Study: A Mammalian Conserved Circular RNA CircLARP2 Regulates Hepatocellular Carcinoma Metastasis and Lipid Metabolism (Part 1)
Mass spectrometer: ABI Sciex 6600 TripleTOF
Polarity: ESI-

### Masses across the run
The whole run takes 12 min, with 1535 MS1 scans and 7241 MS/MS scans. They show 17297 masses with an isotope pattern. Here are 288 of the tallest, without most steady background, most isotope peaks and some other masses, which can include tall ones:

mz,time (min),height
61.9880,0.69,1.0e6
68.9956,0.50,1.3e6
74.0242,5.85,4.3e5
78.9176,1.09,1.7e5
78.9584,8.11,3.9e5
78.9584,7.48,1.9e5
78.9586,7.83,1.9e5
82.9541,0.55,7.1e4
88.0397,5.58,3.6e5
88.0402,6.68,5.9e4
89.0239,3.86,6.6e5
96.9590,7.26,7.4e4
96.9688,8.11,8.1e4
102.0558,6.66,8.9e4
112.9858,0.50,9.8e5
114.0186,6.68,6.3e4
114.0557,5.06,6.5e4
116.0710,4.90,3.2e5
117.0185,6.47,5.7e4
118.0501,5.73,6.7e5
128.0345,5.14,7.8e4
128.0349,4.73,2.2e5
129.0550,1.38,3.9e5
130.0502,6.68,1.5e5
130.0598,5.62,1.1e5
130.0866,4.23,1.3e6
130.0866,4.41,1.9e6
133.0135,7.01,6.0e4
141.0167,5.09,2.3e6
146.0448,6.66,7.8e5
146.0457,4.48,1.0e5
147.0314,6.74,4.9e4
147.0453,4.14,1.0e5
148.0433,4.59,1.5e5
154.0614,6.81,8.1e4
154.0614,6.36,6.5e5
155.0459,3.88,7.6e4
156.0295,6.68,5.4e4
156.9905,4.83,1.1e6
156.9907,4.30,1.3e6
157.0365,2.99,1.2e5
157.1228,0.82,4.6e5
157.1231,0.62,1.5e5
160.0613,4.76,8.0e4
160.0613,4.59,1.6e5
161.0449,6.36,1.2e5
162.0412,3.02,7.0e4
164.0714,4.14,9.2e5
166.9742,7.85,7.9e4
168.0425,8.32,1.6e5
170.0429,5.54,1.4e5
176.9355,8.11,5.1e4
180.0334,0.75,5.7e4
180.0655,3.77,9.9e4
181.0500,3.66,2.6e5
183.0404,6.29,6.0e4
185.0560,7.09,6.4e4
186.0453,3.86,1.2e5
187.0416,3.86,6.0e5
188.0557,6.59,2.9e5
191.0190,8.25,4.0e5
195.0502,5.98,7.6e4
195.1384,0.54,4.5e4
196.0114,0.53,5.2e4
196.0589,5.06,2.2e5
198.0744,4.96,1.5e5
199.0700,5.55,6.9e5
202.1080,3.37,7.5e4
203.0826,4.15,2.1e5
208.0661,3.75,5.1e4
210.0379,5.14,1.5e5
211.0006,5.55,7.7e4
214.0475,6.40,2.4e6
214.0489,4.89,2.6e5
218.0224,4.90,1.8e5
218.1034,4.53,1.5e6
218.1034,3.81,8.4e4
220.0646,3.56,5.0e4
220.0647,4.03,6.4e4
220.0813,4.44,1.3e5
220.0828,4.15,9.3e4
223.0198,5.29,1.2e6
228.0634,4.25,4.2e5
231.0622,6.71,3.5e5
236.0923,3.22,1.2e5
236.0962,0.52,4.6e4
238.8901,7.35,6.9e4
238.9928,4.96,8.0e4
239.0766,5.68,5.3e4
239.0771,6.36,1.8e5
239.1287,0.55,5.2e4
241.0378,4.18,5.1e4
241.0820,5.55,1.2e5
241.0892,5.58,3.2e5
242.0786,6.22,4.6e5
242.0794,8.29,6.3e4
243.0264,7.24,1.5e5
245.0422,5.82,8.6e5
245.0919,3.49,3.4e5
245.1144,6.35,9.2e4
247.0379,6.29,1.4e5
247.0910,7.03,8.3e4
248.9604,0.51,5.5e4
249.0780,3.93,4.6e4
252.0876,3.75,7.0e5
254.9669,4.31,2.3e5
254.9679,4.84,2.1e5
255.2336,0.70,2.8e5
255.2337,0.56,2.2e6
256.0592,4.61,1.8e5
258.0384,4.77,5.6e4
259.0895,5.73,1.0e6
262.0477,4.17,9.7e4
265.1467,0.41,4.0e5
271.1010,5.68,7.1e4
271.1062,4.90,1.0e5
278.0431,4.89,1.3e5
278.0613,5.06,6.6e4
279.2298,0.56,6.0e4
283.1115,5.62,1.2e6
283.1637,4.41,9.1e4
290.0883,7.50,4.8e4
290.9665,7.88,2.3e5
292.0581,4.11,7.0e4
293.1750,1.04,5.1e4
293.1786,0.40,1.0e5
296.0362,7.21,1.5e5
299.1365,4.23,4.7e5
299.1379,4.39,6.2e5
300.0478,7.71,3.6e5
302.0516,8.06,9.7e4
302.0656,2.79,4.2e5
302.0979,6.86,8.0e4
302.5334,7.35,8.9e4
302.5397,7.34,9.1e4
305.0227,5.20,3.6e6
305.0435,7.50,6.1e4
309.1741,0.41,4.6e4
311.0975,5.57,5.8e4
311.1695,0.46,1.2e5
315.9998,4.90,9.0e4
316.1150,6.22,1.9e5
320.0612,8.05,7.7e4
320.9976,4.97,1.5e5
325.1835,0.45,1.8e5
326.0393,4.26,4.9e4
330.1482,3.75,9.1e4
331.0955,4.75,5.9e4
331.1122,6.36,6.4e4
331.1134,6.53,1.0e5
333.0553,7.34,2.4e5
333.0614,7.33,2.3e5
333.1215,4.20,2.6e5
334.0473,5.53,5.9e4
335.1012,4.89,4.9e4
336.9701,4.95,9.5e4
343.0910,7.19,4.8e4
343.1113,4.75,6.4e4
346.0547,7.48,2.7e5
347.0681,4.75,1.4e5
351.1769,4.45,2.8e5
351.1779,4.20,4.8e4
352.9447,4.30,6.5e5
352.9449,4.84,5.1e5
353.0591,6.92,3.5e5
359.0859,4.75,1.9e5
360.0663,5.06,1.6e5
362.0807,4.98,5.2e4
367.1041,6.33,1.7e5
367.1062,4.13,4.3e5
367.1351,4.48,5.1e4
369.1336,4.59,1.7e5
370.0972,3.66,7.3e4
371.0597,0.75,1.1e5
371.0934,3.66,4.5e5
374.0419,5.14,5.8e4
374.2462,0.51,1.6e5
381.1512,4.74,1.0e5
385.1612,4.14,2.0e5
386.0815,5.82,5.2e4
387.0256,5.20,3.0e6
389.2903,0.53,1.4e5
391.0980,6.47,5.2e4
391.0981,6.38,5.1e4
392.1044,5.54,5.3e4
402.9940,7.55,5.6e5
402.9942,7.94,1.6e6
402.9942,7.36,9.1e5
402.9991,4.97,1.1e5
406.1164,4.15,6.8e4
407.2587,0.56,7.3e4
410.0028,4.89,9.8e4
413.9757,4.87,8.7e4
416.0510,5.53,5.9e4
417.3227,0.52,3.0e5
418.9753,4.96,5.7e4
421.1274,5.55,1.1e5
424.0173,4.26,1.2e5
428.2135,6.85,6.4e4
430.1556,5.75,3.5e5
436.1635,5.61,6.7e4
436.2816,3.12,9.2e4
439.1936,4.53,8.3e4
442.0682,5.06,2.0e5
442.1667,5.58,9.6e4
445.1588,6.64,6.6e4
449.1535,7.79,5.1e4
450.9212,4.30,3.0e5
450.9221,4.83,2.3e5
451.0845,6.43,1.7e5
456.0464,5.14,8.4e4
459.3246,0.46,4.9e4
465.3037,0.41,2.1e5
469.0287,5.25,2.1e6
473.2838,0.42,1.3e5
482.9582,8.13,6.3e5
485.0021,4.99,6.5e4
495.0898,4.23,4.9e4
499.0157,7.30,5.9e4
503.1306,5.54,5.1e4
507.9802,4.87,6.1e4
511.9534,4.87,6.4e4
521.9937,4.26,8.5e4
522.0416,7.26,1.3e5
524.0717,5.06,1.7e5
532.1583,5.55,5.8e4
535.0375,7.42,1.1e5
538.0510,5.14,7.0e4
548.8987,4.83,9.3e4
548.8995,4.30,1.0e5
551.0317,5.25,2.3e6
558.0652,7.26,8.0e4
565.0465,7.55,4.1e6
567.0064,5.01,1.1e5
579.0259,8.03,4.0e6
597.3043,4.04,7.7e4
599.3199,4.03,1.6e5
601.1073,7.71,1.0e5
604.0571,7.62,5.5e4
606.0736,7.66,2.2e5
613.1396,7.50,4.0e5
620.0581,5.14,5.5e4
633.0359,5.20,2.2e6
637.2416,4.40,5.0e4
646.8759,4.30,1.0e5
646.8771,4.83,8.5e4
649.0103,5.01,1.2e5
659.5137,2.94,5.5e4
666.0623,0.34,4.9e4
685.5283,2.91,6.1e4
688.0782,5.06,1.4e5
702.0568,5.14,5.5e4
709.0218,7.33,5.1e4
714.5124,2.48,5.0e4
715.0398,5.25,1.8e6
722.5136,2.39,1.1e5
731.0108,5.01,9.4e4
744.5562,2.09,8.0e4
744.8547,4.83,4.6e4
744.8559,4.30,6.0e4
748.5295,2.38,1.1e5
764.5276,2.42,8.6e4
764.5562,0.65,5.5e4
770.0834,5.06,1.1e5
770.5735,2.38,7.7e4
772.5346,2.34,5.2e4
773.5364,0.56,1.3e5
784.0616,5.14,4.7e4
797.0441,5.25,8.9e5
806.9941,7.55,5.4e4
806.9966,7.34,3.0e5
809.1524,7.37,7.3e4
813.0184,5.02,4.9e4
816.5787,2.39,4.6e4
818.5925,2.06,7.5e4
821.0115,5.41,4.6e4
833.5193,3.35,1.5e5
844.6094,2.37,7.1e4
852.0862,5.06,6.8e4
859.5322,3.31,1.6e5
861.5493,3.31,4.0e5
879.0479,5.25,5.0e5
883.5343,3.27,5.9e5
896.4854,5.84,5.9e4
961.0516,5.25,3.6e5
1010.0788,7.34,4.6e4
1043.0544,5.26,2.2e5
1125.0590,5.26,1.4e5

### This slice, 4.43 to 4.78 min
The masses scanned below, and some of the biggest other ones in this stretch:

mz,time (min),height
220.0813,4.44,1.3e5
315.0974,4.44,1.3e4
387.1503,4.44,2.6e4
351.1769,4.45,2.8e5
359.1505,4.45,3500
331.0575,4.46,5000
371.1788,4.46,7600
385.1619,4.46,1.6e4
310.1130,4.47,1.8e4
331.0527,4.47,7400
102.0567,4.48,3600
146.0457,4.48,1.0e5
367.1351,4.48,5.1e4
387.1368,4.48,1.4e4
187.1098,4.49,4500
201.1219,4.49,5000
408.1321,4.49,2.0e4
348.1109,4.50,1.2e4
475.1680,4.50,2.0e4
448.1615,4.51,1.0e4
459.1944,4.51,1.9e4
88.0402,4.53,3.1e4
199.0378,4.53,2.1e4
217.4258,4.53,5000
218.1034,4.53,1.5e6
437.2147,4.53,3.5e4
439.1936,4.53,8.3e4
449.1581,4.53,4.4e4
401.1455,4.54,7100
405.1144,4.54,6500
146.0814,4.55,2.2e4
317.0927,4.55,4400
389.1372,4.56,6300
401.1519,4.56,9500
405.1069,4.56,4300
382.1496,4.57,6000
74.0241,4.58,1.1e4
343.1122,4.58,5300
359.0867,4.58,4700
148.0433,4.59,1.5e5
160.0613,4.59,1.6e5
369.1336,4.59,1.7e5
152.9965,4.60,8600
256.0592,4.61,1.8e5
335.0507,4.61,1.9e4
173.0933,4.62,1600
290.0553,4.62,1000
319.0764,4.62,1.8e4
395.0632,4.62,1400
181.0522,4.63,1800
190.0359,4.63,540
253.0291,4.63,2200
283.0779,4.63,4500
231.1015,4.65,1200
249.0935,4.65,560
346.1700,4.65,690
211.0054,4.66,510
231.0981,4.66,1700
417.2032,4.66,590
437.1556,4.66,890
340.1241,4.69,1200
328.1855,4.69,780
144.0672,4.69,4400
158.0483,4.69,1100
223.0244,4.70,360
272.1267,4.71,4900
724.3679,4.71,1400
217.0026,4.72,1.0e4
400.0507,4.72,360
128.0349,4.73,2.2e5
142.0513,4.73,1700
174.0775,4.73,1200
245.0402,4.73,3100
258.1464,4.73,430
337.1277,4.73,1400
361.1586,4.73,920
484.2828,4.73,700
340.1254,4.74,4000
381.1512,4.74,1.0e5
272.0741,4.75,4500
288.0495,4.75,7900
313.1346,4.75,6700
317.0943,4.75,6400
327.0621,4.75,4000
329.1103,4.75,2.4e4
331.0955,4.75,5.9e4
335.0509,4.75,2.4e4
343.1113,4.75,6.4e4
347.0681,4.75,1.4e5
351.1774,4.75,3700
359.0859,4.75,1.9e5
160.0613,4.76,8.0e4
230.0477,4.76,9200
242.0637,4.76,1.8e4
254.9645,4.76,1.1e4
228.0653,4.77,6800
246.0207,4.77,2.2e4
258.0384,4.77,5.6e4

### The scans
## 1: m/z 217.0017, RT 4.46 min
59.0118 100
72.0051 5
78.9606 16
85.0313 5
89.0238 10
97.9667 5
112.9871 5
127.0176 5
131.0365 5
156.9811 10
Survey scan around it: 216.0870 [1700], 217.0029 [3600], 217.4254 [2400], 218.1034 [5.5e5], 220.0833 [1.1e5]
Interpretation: Low-mass fragments fit 89.0238 C3H5O3-. No confident formula. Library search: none. The spectrum may be mixed.

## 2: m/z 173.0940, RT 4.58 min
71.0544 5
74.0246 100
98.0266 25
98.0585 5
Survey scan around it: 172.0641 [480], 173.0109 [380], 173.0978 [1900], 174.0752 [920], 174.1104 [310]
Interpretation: Tentative composition C7H13N2O3-.
Peak assignments: 74.0246: C2H4NO2- loss of C5H9NO

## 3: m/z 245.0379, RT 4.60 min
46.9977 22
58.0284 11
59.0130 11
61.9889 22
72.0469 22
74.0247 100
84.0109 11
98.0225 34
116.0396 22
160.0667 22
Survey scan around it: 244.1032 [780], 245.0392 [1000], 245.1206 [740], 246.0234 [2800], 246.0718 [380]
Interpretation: Low-mass fragments fit 74.0247 C2H4NO2-, 59.0130 C2H3O2-. Often a marker: 74.0247 (glycinate); isomers are possible. No confident formula. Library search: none.

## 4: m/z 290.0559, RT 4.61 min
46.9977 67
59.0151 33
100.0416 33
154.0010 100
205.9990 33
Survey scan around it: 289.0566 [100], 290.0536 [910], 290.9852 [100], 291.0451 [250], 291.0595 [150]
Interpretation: Tentative composition C9H18Cl2NO5-. This ion alone may not settle the call. Some main peaks are unassigned, so the spectrum may be mixed.

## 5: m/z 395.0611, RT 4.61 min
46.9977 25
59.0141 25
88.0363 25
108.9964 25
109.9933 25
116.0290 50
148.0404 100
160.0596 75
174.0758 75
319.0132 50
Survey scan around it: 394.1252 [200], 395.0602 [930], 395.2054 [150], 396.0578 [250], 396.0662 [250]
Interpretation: Low-mass fragments fit 59.0141 C2H3O2-. No confident formula. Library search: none.

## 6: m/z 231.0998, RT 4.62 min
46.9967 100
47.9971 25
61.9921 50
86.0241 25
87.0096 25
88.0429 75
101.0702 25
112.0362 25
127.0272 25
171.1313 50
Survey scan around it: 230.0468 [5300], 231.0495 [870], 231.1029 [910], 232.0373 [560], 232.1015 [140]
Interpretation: Low-mass fragments fit 87.0096 C3H3O3-, 86.0241 C3H4NO2-. No confident formula. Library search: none.

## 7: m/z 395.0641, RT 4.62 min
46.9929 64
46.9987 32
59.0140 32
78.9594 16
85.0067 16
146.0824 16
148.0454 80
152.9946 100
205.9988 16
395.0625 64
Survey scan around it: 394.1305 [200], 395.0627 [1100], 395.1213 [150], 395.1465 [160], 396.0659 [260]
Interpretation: Low-mass fragments fit 146.0824 C6H12NO3-, 59.0140 C2H3O2-. No confident formula. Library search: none.

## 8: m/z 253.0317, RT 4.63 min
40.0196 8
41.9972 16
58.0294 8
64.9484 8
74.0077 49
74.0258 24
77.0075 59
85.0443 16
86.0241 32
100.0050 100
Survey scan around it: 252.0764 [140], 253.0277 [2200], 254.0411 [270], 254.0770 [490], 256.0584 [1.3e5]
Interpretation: Tentative formulas, best first: C7H13N2O4S2-, score 0.87. The first would be C7H14N2O4S2 as [M-H]-. If C7H13N2O4S2-: peaks explained: 100.0050 C3H2NO3-, 86.0241 C3H4NO2-, 77.0075 C2H5OS-, 74.0258 C2H4NO2-, 74.0077 C2H4NS-, 58.0294 C2H4NO-, 41.9972 CNO-, 40.0196 C2H2N-. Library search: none.

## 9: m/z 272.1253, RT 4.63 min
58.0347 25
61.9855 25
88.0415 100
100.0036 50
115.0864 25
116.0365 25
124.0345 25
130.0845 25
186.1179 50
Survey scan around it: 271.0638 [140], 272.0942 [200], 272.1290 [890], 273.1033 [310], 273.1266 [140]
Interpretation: Tentative composition C11H18N3O5-. A better scan would help confirm this.
Peak assignments: 88.0415: C3H6NO2-; 100.0036: C3H2NO3-; 115.0864: C5H11N2O-

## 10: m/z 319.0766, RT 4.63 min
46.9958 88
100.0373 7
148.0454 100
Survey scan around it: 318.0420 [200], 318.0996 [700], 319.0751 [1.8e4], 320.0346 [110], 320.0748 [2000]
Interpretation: Tentative formulas, best first: C13H20O5PS-, score 0.19. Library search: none.

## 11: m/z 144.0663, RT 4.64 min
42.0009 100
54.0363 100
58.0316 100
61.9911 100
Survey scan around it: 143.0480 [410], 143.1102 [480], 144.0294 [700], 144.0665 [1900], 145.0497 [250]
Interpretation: Composition C6H10NO3-; not identified further. A better scan would help confirm this. Some main peaks are unassigned, so the spectrum may be mixed.

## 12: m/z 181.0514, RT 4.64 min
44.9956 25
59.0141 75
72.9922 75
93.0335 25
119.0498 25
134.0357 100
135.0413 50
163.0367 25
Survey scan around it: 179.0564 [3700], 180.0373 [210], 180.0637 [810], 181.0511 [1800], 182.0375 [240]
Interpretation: Composition C9H9O4-; not identified further.
Peak assignments: 59.0141: C2H3O2-; 72.9922: C2HO3-; 93.0335: C6H5O- loss of C3H4O3; 119.0498: C8H7O- loss of CH2O3

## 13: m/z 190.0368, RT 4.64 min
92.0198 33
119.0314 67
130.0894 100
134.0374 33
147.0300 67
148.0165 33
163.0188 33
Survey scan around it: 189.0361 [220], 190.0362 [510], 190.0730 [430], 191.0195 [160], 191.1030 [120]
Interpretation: Tentative composition C7H4N5O2-. A better scan would help confirm this. Some main peaks are unassigned, so the spectrum may be mixed.

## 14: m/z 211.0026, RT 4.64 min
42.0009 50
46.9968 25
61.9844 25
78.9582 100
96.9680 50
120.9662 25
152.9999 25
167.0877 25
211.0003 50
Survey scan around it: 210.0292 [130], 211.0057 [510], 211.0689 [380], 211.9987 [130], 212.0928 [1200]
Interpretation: Tentative composition C5H8O7P-. A better scan would help confirm this. Some main peaks are unassigned, so the spectrum may be mixed.

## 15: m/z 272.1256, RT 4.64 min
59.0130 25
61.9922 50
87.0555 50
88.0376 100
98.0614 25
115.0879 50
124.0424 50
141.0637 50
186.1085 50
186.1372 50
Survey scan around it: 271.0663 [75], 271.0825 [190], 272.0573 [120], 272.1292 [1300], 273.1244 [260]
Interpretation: Tentative composition C11H18N3O5-.

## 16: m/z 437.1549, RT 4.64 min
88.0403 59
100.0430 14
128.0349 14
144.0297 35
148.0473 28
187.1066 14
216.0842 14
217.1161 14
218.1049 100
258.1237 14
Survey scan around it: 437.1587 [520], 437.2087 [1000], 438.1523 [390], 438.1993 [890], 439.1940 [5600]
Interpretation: Low-mass fragments fit 128.0349 C5H6NO3-, 88.0403 C3H6NO2-. No confident formula. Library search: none. The spectrum may be mixed.

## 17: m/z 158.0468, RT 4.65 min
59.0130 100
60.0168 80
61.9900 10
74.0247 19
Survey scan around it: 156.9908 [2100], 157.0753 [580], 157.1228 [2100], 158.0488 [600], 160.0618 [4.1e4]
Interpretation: Tentative composition C6H8NO4-. This ion alone may not settle the call. The spectrum may be mixed.
Peak assignments: 59.0130: C2H3O2- loss of C4H5NO2; 74.0247: C2H4NO2- loss of C4H4O2

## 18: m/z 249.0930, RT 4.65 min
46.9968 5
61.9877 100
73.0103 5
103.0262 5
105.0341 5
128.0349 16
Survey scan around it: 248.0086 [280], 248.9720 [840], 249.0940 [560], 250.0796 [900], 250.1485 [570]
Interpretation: Low-mass fragments fit 128.0349 C5H6NO3-. Tentative formulas, best first: C9H17N2O4S-, score 0.13. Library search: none. The spectrum may be mixed.

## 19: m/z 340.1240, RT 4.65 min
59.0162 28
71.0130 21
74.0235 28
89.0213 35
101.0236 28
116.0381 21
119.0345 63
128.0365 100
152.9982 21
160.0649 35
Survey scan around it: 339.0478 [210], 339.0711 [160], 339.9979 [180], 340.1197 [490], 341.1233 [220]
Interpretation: Low-mass fragments fit 74.0235 C2H4NO2-, 71.0130 C3H3O2-. Often a marker: 74.0235 (glycinate); isomers are possible. No confident formula. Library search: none.

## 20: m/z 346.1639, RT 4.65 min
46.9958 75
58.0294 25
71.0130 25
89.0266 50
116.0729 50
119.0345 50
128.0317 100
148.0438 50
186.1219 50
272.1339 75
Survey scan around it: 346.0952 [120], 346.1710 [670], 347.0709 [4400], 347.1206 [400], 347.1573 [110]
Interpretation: Low-mass fragments fit 71.0130 C3H3O2-, 58.0294 C2H4NO-. No confident formula. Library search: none.

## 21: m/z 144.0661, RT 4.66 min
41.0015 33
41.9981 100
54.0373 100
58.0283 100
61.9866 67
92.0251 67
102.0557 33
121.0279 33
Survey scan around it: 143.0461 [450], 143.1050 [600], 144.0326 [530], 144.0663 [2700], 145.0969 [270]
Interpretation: Composition C6H10NO3-; not identified further. A better scan would help confirm this. Some main peaks are unassigned, so the spectrum may be mixed.

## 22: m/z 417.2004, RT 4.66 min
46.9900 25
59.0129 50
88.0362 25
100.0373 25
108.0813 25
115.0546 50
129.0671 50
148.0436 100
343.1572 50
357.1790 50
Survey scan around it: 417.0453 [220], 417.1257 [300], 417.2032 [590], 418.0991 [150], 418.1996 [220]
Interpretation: Neutral losses: C2H4O2 to 357.1790. Low-mass fragments fit 108.0813 C7H10N-, 59.0129 C2H3O2-. No confident formula. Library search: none. The spectrum may be mixed.

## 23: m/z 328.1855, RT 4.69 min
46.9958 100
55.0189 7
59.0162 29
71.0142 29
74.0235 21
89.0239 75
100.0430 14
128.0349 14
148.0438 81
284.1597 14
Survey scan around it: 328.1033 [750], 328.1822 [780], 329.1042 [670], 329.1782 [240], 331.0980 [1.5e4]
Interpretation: Low-mass fragments fit 128.0349 C5H6NO3-, 89.0239 C3H5O3-, 74.0235 C2H4NO2-, 71.0142 C3H3O2-, 55.0189 C3H3O-. Often a marker: 89.0239 (lactate), 74.0235 (glycinate); isomers are possible. No confident formula. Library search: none.

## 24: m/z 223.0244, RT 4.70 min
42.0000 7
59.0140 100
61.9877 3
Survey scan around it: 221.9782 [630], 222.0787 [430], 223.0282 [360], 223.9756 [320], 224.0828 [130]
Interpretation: Likely formula C10H8O6 ([M-H]-, ion C10H7O6-).
Peak assignments: 59.0140: C2H3O2-
Structure candidates for C10H8O6 [M-H]-, most likely first: 3-acetyloxyphthalic acid, CC(=O)Oc1cccc(C(=O)O)c1C(=O)O 9%; 5-acetyloxybenzene-1,3-dicarboxylic acid, CC(=O)Oc1cc(C(=O)O)cc(C(=O)O)c1 5%; 4-acetyloxyphthalic acid, CC(=O)Oc1ccc(C(=O)O)c(C(=O)O)c1 3%; not listed 83%

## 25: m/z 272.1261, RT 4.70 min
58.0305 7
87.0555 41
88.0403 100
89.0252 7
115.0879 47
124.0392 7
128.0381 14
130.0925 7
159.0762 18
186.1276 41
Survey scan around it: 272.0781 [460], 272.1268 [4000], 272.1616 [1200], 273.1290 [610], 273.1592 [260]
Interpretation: [M-H]- of C11H19N3O5; a weak lead is CC(=O)NC(C)C(=O)NC(C)C(=O)NC(C)C(=O)O or something close to it.
Peak assignments: 58.0305: C2H4NO-; 87.0555: C3H7N2O-; 88.0403: C3H6NO2-; 89.0252: C3H5O3-; 115.0879: C5H11N2O-; 124.0392: C6H6NO2-; 159.0762: C6H11N2O3-

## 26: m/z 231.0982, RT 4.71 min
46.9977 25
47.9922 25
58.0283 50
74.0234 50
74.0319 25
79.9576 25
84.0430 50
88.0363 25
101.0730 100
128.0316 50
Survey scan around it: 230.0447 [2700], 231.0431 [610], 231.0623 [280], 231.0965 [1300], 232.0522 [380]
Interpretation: Low-mass fragments fit 101.0730 C4H9N2O-, 74.0234 C2H4NO2-. Often a marker: 74.0234 (glycinate); isomers are possible. No confident formula. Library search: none. The spectrum may be mixed.

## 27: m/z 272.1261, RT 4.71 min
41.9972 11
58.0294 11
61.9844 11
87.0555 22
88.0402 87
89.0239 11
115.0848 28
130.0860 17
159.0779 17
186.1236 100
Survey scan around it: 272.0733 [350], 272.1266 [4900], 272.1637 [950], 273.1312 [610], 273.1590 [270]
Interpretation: [M-H]- of C11H19N3O5; a weak lead is CC(=O)NC(C)C(=O)NC(C)C(=O)NC(C)C(=O)O or something close to it.
Peak assignments: 41.9972: CNO-; 58.0294: C2H4NO-; 87.0555: C3H7N2O-; 88.0402: C3H6NO2-; 89.0239: C3H5O3-; 130.0860: C6H12NO2-; 159.0779: C6H11N2O3-; 186.1236: C8H16N3O2- loss of C3H2O3

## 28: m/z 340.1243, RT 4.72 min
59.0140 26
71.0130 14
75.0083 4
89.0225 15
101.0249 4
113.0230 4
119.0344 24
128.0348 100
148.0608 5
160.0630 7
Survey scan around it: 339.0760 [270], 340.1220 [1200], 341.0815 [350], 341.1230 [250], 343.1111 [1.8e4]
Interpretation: Likely formula C12H23NO10 ([M-H]-, ion C12H22NO10-).
Peak assignments: 59.0140: C2H3O2-; 71.0130: C3H3O2-; 119.0344: C4H7O4-; 128.0348: C5H6NO3-; 148.0608: C5H10NO4-
Structure candidates for C12H23NO10 [M-H]-, most likely first: Trehalosamine, NC1C(OC2OC(CO)C(O)C(O)C2O)OC(CO)C(O)C1O 6%; NC(C=O)C(OC1OC(CO)C(O)C(O)C1O)C(O)C(O)CO 5%; not listed 89%

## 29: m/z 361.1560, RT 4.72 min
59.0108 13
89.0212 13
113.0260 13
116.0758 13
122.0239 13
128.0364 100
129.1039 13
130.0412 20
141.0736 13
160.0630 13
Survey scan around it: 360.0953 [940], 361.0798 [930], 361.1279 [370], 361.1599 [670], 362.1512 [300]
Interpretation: Low-mass fragments fit 129.1039 C6H13N2O-. No confident formula. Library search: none.

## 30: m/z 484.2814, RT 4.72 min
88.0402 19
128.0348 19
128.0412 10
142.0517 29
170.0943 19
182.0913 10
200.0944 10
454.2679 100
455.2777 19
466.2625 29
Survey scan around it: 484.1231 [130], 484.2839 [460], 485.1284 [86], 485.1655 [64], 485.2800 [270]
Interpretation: Neutral losses: CH2O to 454.2679. Low-mass fragments fit 128.0348 C5H6NO3-, 88.0402 C3H6NO2-. Tentative formulas, best first: C27H38N3O5-, score 0.49. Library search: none.

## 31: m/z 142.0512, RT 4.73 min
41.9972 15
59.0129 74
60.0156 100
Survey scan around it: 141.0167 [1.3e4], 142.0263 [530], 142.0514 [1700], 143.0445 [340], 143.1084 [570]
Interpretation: Composition C6H8NO3-; not identified further. A better scan would help confirm this. Some main peaks are unassigned, so the spectrum may be mixed.

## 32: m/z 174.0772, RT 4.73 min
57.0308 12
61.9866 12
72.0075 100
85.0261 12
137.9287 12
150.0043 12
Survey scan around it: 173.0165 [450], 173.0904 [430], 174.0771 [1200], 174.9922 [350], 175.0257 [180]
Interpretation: Tentative composition C7H12NO4-. A better scan would help confirm this. Some main peaks are unassigned, so the spectrum may be mixed.

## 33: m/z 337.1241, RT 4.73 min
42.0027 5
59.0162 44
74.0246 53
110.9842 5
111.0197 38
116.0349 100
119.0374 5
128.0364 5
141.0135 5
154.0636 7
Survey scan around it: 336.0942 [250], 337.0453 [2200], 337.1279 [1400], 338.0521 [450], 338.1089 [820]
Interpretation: Low-mass fragments fit 116.0349 C4H6NO3-, 74.0246 C2H4NO2-. Often a marker: 74.0246 (glycinate); isomers are possible. No confident formula. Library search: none.

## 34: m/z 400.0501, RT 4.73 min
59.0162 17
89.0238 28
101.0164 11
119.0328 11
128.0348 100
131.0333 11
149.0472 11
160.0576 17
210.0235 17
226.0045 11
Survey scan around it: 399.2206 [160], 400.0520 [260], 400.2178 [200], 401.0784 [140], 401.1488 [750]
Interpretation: Low-mass fragments fit 128.0348 C5H6NO3-, 89.0238 C3H5O3-. Often a marker: 89.0238 (lactate); isomers are possible. No confident formula. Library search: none. The spectrum may be mixed.

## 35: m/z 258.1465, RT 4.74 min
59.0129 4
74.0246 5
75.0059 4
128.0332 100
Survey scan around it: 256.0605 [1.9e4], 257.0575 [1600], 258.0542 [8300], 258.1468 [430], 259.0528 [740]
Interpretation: Tentative composition C11H20N3O4-. Some main peaks are unassigned, so the spectrum may be mixed. The spectrum may be mixed.

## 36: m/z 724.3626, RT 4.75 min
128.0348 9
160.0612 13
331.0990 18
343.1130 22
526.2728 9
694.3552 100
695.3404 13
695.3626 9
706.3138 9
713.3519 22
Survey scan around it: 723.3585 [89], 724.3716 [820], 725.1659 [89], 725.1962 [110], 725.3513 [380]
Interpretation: Neutral losses: CH2O to 694.3552. Low-mass fragments fit 128.0348 C5H6NO3-. Tentative formulas, best first: C47H50NO6-, score 0.12. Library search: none.

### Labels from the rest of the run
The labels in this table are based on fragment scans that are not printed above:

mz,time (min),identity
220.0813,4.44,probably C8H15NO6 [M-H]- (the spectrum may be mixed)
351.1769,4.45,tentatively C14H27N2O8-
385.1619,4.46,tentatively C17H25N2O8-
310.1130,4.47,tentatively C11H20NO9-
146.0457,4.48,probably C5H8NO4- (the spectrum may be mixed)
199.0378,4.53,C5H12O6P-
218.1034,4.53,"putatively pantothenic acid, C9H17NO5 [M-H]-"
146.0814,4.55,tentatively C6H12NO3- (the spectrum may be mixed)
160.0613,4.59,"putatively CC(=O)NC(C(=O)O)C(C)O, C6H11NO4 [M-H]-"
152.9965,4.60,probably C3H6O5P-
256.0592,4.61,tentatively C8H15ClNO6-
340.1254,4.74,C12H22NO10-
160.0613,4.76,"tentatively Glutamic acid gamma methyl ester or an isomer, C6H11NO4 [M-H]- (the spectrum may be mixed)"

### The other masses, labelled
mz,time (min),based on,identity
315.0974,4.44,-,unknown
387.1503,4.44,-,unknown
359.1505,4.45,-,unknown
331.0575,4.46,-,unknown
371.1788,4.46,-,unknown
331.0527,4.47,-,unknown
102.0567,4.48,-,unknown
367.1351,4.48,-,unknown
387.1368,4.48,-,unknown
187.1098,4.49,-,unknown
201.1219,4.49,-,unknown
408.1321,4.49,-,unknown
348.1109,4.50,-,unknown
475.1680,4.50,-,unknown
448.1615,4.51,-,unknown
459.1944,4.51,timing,probably [2M+Na-2H]- of the molecule that gives 218.1034 (putatively pantothenic acid)
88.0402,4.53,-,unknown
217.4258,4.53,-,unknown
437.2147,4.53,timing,probably [2M-H]- of the molecule that gives 218.1034 (putatively pantothenic acid)
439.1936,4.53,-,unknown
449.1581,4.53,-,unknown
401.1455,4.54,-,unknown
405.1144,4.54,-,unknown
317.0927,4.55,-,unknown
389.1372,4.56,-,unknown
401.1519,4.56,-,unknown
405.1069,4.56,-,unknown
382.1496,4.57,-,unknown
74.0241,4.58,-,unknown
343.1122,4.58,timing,probably [2M+Na-2H]- of the molecule that gives 160.0613 (putatively CC(=O)NC(C(=O)O)C(C)O)
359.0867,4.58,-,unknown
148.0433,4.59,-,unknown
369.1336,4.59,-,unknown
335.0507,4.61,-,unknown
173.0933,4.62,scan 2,tentatively C7H13N2O3-
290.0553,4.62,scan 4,tentatively C9H18Cl2NO5- (the spectrum may be mixed)
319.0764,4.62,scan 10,unknown
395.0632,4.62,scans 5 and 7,unknown
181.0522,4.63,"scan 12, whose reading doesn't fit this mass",unknown
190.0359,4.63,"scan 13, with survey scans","probably an isotope peak of 188.0377, and not the ion that its scan alone suggests"
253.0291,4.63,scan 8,unknown
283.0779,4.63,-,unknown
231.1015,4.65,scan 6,unknown
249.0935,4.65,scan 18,unknown
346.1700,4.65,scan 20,unknown
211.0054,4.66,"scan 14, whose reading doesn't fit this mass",unknown
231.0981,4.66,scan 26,unknown
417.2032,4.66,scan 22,unknown
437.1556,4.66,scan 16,unknown
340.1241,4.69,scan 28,probably C12H23NO10 [M-H]-
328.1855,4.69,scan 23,unknown
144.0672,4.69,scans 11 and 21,probably C6H10NO3- (the spectrum may be mixed)
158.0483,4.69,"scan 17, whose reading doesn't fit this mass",unknown
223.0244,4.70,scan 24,probably C10H8O6 [M-H]-
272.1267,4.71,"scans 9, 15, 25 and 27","tentatively CC(=O)NC(C)C(=O)NC(C)C(=O)NC(C)C(=O)O or an isomer, C11H19N3O5 [M-H]-"
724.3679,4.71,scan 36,unknown
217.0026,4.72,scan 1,unknown
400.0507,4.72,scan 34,unknown
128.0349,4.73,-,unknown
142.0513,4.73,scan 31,probably C6H8NO3- (the spectrum may be mixed)
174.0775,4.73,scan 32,tentatively C7H12NO4- (the spectrum may be mixed)
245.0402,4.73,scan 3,unknown
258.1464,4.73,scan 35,tentatively C11H20N3O4- (the spectrum may be mixed)
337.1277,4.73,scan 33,unknown
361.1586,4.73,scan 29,unknown
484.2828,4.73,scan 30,unknown
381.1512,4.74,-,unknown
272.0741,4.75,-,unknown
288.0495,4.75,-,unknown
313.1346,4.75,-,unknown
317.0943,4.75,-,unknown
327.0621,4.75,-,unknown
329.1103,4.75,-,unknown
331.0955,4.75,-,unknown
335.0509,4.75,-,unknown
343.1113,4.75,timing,probably [2M+Na-2H]- of the molecule that gives 160.0613 (tentatively Glutamic acid gamma methyl ester or an isomer)
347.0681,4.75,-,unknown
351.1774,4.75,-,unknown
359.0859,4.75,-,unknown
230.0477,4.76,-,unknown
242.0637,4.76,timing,probably [M-H+CH3COONa]- of the molecule that gives 160.0613 (tentatively Glutamic acid gamma methyl ester or an isomer)
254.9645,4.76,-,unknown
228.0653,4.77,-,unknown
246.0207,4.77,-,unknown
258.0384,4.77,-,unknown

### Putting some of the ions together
- At 4.53 min, 3 masses probably come from one molecule, putatively pantothenic acid (C9H17NO5): 218.1034 [M-H]-, 437.2147 [2M-H]- and 459.1944 [2M+Na-2H]-.
- At 4.59 min, 2 masses probably come from one molecule, putatively CC(=O)NC(C(=O)O)C(C)O (C6H11NO4): 160.0613 [M-H]- and 343.1122 [2M+Na-2H]-.
- At 4.76 min, 3 masses probably come from one molecule, tentatively Glutamic acid gamma methyl ester or an isomer (C6H11NO4): 160.0613 [M-H]-, 242.0637 [M-H+CH3COONa]- and 343.1113 [2M+Na-2H]-.